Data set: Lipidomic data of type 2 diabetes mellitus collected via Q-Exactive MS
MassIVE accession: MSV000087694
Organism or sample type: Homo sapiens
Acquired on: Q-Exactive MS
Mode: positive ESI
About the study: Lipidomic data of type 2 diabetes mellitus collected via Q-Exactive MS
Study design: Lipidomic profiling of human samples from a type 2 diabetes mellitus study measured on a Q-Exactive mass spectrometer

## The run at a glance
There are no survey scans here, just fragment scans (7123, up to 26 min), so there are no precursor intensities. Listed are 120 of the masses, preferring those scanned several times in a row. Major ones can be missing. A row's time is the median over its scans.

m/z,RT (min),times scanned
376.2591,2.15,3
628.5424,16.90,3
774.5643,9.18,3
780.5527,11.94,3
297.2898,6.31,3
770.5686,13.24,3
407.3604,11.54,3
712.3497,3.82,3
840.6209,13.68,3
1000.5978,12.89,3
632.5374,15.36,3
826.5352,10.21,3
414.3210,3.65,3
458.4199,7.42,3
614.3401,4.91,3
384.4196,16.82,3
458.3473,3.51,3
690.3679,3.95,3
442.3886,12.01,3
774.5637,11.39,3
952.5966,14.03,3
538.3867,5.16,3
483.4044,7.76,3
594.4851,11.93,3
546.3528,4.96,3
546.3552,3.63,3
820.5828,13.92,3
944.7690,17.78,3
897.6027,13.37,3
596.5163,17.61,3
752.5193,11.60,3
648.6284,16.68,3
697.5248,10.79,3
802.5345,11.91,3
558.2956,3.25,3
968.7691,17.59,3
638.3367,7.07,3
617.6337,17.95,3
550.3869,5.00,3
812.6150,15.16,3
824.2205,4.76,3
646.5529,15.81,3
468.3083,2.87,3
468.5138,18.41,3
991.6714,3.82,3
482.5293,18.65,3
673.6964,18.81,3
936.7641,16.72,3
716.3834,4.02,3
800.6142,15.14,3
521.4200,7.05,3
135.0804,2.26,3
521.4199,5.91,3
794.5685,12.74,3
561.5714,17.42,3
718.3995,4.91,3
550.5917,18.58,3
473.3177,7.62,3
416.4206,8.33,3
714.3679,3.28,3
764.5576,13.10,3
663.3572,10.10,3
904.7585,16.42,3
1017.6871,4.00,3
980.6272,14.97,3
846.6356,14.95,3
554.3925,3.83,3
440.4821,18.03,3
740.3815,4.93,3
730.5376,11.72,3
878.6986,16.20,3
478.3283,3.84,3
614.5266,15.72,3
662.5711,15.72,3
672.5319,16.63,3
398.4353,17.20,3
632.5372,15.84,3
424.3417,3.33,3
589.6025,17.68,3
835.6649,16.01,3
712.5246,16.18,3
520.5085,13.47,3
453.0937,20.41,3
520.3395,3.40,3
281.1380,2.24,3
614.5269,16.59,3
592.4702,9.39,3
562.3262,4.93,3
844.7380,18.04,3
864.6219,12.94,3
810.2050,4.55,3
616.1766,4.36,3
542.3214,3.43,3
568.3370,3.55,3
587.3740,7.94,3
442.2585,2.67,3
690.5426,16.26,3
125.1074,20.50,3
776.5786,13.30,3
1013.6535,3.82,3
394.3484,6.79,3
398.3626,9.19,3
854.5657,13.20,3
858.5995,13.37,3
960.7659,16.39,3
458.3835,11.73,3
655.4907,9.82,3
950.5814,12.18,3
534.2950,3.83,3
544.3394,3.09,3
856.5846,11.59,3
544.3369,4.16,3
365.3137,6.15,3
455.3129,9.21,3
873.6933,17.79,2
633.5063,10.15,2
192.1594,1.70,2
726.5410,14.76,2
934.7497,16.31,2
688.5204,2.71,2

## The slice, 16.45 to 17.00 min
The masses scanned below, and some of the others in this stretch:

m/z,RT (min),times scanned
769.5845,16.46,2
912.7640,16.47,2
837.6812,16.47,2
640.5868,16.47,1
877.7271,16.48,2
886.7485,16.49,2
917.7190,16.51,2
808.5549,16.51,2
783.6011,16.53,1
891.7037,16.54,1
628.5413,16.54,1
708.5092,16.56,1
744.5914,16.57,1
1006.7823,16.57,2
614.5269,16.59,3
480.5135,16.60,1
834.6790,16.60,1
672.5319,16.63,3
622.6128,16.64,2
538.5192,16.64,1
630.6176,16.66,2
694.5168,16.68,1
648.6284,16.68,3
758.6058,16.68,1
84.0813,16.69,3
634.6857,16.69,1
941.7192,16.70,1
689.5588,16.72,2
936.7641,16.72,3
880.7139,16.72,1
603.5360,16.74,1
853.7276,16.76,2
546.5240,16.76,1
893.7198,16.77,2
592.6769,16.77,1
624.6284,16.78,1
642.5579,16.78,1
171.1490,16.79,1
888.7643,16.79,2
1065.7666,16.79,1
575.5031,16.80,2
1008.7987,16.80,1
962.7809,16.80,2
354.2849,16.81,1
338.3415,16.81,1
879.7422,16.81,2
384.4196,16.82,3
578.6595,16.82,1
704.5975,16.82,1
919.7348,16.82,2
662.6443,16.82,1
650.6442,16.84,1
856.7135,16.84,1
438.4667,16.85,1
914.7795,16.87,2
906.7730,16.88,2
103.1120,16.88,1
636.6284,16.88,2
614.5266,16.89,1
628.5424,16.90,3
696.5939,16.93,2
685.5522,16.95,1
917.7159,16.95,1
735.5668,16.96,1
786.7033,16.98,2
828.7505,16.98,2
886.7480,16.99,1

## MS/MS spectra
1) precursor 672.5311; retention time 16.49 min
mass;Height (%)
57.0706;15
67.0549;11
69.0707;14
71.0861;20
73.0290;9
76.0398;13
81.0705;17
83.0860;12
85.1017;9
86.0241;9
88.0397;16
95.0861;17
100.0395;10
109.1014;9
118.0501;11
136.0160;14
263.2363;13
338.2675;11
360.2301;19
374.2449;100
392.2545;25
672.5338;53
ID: Low-mass fragments fit 95.0861 C7H11+, 88.0397 C3H6NO2+, 81.0705 C6H9+, 76.0398 C2H6NO2+, 71.0861 C5H11+. Formula candidates: C40H70N3O5+, score 0.10.

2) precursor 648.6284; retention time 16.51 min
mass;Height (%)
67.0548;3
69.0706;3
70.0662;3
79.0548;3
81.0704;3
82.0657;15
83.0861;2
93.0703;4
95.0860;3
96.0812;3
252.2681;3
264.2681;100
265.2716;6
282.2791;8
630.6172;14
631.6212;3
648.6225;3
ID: [M+H]+ of Cer 18:1;O2/24:1, C42H81NO3 (rule-based lipid annotation).

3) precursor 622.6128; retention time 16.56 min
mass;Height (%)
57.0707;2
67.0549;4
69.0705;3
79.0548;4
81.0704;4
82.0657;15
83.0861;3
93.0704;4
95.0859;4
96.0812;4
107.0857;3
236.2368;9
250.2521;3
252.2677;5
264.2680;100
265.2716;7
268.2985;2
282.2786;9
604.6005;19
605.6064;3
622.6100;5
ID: Lipid: Cer 18:1;O2/22:0 (C40H79NO3, [M+H]+).

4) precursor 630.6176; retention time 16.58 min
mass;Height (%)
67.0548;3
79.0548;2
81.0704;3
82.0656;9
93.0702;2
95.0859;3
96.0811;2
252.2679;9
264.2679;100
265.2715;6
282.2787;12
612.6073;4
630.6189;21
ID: Appears at about the same time as scan 2, and together they fit one molecule, C42H81NO3, as [M+H]+ there and [M+H-H2O]+ here. Level 3: Cer 18:1;O2/24:1 | C42H81NO3 | [M+H-H2O]+.

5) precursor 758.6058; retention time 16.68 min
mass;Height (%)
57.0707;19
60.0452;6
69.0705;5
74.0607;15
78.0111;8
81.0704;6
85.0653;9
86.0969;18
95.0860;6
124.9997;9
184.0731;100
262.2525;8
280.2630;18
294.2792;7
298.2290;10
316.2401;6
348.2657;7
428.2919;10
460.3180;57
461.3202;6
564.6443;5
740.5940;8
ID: The ion is C43H85NO7P+. Estimated probability 0.92. Class: Glycerophospholipids.

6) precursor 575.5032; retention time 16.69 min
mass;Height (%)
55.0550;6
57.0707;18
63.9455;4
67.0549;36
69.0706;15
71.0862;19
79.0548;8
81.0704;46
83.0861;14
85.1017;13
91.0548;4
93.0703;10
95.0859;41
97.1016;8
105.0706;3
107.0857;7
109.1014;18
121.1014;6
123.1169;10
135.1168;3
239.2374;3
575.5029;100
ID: The ion is C37H67O4+. Estimated probability 1.00. Class: Glycerolipids.

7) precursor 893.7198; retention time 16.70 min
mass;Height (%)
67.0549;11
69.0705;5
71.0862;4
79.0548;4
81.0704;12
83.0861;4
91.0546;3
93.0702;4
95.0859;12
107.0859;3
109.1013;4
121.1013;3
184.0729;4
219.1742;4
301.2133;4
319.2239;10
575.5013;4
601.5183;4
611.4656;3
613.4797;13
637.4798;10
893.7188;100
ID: Fragments: 613.4797 C37H66NaO5+, 81.0704 C6H9+. Tentative composition C55H98NaO7+.

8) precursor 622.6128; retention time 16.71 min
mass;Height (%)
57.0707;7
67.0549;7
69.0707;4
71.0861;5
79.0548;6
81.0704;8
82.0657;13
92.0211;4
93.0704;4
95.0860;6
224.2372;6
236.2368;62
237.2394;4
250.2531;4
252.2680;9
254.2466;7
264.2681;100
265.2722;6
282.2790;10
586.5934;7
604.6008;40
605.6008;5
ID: Lipid: Cer 40:1;O2 (C40H79NO3, [M+H]+).

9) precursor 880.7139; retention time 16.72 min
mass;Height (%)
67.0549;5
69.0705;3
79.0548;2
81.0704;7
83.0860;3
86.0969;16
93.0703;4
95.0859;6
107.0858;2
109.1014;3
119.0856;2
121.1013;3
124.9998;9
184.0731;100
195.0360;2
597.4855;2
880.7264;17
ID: Fragment formulas: 184.0731 C5H15NO4P+, 124.9998 C2H6O4P+, 86.0969 C5H12N+. Level 3: PC O-44:4 | C52H98NO7P | [M+H]+.

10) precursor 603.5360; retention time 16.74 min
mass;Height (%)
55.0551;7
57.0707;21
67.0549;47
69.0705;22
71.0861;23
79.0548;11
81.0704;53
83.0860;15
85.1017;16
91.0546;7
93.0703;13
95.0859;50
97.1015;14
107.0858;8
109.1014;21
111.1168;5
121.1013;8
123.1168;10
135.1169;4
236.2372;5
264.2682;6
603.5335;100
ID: C39H71O4+; most likely C39H72O5 as [M+H-H2O]+. No structure assigned. Estimated probability 0.93.

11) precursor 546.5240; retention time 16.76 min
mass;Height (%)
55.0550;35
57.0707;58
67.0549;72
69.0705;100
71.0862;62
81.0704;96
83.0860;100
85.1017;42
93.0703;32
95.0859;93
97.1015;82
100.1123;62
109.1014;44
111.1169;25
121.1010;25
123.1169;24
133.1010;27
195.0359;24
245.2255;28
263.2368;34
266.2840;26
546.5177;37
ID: Formula only (level 4): ion C36H68NO2+; adduct uncertain.

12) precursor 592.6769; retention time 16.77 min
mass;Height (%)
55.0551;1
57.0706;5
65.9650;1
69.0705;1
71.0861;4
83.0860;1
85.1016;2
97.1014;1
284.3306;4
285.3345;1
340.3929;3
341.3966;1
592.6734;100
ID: Assigned ions: 85.1016 C6H13+, 71.0861 C5H11+, 57.0706 C4H9+. The ion is C41H86N+. Estimated probability 0.97.

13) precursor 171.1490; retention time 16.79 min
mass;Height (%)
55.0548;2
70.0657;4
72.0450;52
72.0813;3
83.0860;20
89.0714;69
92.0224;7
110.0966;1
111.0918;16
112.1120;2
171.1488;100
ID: Fragments: 111.0918 C6H11N2+, 89.0714 C3H9N2O+, 83.0860 C6H11+, 72.0813 C4H10N+, 72.0450 C3H6NO+, 70.0657 C4H8N+. C9H19N2O+; most likely C9H18N2O as [M+H]+. No structure assigned. Estimated probability 0.92.
Candidates for C9H18N2O [M+H]+, with the chance of each:
  3-Cyclohexyl-1,1-dimethylurea, CN(C)C(=O)NC1CCCCC1 28%
  something else 72%

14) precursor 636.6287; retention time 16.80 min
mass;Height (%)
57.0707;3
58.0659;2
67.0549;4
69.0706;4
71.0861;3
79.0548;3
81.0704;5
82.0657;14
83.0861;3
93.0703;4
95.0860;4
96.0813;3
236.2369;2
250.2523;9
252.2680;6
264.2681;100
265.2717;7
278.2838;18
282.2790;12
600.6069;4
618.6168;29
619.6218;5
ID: ceramide; Cer 18:1;O2/23:0; C41H81NO3; [M+H]+. Double-bond positions are not determined.

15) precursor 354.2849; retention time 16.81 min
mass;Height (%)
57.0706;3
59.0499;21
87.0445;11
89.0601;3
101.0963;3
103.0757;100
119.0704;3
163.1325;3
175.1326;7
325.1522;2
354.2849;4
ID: Fragments: 103.0757 C5H11O2+, 59.0499 C3H7O+. C17H40NO6+; most likely C17H36O6 as [M+NH4]+. No structure assigned. Estimated probability 0.95. Class: Organooxygen compounds.
Candidates for C17H36O6 [M+NH4]+, with the chance of each:
  CCCCOCCOCCOCOCCOCCOCCCC 42%
  something else 58%

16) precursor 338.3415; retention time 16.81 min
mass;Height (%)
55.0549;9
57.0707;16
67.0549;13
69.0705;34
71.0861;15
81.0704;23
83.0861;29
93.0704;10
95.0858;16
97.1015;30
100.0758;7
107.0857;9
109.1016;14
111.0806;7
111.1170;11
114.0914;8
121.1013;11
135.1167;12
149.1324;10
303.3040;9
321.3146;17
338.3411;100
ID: FA 22:1 amide, C22H43NO, [M+H]+ (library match).

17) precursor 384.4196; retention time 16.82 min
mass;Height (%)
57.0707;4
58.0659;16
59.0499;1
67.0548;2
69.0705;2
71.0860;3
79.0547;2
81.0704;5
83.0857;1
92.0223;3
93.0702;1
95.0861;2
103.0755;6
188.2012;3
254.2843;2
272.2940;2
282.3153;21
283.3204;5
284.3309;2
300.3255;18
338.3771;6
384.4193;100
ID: Fragments: 282.3153 C19H40N+, 188.2012 C11H26NO+, 81.0704 C6H9+, 71.0860 C5H11+, 58.0659 C3H8N+, 57.0707 C4H9+. The ion is C25H54NO+. Estimated probability 0.98.

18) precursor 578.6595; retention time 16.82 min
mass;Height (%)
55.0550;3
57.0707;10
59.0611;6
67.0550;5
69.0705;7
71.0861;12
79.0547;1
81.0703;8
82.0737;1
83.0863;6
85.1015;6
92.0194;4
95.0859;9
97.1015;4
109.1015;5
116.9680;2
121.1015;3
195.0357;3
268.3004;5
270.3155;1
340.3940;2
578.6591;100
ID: Tentative composition C40H84N+. Estimated probability 0.57.
Candidates for C40H83N [M+H]+, with the chance of each:
  13-dodecyl-14-ethylhexacosan-13-amine, CCCCCCCCCCCCC(CC)C(N)(CCCCCCCCCCCC)CCCCCCCCCCCC 8%
  9,10-dioctyltetracosan-9-amine, CCCCCCCCCCCCCCC(CCCCCCCC)C(N)(CCCCCCCC)CCCCCCCC 4%
  2-methyl-3-octadecylhenicosan-2-amine, CCCCCCCCCCCCCCCCCCC(CCCCCCCCCCCCCCCCCC)C(C)(C)N 4%
  something else 84%

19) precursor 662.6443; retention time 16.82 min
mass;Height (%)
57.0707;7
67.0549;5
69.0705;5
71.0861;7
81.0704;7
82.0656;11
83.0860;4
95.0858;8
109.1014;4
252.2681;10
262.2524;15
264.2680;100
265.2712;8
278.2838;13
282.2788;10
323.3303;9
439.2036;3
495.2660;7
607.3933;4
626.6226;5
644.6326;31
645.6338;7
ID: Fragments: 95.0858 C7H11+, 82.0656 C5H8N+. Fragments are those of a ceramide. Mass fits Cer 18:1;O2/25:1, C43H83NO3, as [M+H]+.

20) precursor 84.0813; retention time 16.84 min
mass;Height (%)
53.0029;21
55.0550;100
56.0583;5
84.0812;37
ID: Tentative composition C5H10N+. Estimated probability 0.85.

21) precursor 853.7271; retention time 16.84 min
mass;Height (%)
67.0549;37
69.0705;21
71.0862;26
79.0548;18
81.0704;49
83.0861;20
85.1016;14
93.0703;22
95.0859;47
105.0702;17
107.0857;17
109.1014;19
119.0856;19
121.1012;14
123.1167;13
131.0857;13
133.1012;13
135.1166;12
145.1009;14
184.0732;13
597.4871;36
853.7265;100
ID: Tentative composition C55H97O6+.

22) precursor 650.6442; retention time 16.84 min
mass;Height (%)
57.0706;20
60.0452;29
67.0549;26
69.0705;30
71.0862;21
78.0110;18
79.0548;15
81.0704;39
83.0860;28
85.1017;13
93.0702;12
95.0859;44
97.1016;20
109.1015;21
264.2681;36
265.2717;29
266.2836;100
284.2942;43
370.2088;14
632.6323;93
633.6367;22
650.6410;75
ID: Peaks explained: 95.0859 C7H11+, 81.0704 C6H9+, 69.0705 C5H9+. [M+H]+ of Cer 18:1;O2/24:0, C42H83NO3 (rule-based lipid annotation). Double-bond positions are not determined.

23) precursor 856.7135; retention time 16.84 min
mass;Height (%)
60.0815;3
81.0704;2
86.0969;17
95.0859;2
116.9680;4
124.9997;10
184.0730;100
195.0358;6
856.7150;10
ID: [M+H]+ of PC O-42:2, C50H98NO7P (rule-based lipid annotation).

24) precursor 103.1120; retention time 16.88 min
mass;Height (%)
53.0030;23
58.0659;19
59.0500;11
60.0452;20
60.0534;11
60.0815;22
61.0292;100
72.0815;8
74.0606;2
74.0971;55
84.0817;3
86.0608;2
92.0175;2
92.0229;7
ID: Low-mass fragments fit 74.0971 C4H12N+, 72.0815 C4H10N+.

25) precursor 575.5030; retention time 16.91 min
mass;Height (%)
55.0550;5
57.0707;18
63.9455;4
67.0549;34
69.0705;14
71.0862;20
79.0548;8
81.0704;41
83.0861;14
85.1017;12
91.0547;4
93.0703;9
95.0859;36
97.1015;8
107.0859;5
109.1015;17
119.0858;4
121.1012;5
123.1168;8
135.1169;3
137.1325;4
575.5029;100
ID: Fragment formulas: 95.0859 C7H11+, 81.0704 C6H9+, 67.0549 C5H7+. The ion is C37H67O4+. Estimated probability 1.00.

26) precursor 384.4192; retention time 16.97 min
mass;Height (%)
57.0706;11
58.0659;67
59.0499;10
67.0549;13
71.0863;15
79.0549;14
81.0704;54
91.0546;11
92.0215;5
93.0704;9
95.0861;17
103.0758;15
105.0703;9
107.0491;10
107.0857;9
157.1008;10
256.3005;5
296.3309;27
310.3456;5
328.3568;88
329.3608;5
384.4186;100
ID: Losses from the precursor: C4H8 to 328.3568. Low-mass fragments fit 103.0758 C5H11O2+, 95.0861 C7H11+, 81.0704 C6H9+, 79.0549 C6H7+, 67.0549 C5H7+.

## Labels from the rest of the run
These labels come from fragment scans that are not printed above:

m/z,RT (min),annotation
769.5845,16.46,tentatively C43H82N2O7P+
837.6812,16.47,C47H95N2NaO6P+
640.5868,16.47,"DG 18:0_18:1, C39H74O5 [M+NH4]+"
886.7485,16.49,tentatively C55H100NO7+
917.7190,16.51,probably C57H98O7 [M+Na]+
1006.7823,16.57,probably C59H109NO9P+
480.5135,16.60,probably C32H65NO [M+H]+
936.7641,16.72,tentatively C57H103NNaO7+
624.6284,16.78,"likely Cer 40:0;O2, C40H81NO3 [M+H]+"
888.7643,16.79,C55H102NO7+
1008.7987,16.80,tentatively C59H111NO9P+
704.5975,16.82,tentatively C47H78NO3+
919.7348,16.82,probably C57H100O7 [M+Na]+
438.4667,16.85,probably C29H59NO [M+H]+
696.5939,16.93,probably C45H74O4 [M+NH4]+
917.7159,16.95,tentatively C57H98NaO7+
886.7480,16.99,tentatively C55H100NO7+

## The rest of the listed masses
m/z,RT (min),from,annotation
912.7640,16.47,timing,probably [M+NH4]+ of the molecule that gives 917.7190 (C57H98O7)
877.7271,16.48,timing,probably [M+H-H2O]+ of the molecule that gives 917.7190 (C57H98O7)
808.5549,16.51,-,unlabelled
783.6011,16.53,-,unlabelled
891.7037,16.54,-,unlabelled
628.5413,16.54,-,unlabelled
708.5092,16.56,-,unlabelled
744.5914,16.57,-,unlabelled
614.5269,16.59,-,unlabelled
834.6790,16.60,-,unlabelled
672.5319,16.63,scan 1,unlabelled
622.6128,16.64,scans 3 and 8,"Cer 18:1;O2/22:0, C40H79NO3 [M+H]+"
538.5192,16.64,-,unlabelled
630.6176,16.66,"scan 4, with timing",probably [M+H-H2O]+ of the molecule that gives 648.6284 (Cer 18:1;O2/24:1)
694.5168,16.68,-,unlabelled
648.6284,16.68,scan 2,"Cer 18:1;O2/24:1, C42H81NO3 [M+H]+"
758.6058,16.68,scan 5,C43H85NO7P+
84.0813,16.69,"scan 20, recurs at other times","tentatively C5H10N+ (perhaps background, or a peak's tail)"
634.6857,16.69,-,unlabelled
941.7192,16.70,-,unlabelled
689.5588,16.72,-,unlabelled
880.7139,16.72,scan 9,"PC O-44:4, C52H98NO7P [M+H]+"
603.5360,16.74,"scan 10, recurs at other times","probably C39H72O5 [M+H-H2O]+ (perhaps background, or a peak's tail)"
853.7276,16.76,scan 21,tentatively C55H97O6+
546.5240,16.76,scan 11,C36H68NO2+
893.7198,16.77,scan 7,tentatively C55H98NaO7+
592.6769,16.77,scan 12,C41H86N+
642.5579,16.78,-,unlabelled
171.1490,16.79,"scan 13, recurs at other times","probably C9H18N2O [M+H]+ (perhaps background, or a peak's tail)"
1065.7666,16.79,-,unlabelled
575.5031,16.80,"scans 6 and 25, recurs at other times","C37H67O4+ (perhaps background, or a peak's tail)"
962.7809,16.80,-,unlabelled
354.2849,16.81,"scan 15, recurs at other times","probably C17H36O6 [M+NH4]+ (perhaps background, or a peak's tail)"
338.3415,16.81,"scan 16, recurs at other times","putatively FA 22:1 amide, C22H43NO [M+H]+, usually a lab contaminant (perhaps background, or a peak's tail)"
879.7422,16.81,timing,probably [M+H-H2O]+ of the molecule that gives 919.7348 (C57H100O7)
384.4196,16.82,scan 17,C25H54NO+
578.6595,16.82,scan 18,tentatively C40H84N+
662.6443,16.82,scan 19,"Cer 18:1;O2/25:1, C43H83NO3 [M+H]+"
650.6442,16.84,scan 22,"Cer 18:1;O2/24:0, C42H83NO3 [M+H]+"
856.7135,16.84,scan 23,"PC O-42:2, C50H98NO7P [M+H]+"
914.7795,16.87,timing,probably [M+NH4]+ of the molecule that gives 919.7348 (C57H100O7)
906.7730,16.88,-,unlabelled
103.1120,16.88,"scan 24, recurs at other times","unlabelled (perhaps background, or a peak's tail)"
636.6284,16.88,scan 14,"Cer 18:1;O2/23:0, C41H81NO3 [M+H]+"
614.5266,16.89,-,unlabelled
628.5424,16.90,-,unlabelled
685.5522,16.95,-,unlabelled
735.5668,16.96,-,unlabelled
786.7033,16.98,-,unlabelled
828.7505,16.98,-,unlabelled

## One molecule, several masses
- At 16.51 min, 3 masses probably come from one molecule, C57H98O7: 917.7190 [M+Na]+, 912.7640 [M+NH4]+ and 877.7271 [M+H-H2O]+.
- At 16.68 min, 2 masses probably come from one molecule, Cer 18:1;O2/24:1 (C42H81NO3): 648.6284 [M+H]+ and 630.6176 [M+H-H2O]+.
- At 16.82 min, 3 masses probably come from one molecule, C57H100O7: 919.7348 [M+Na]+, 914.7795 [M+NH4]+ and 879.7422 [M+H-H2O]+.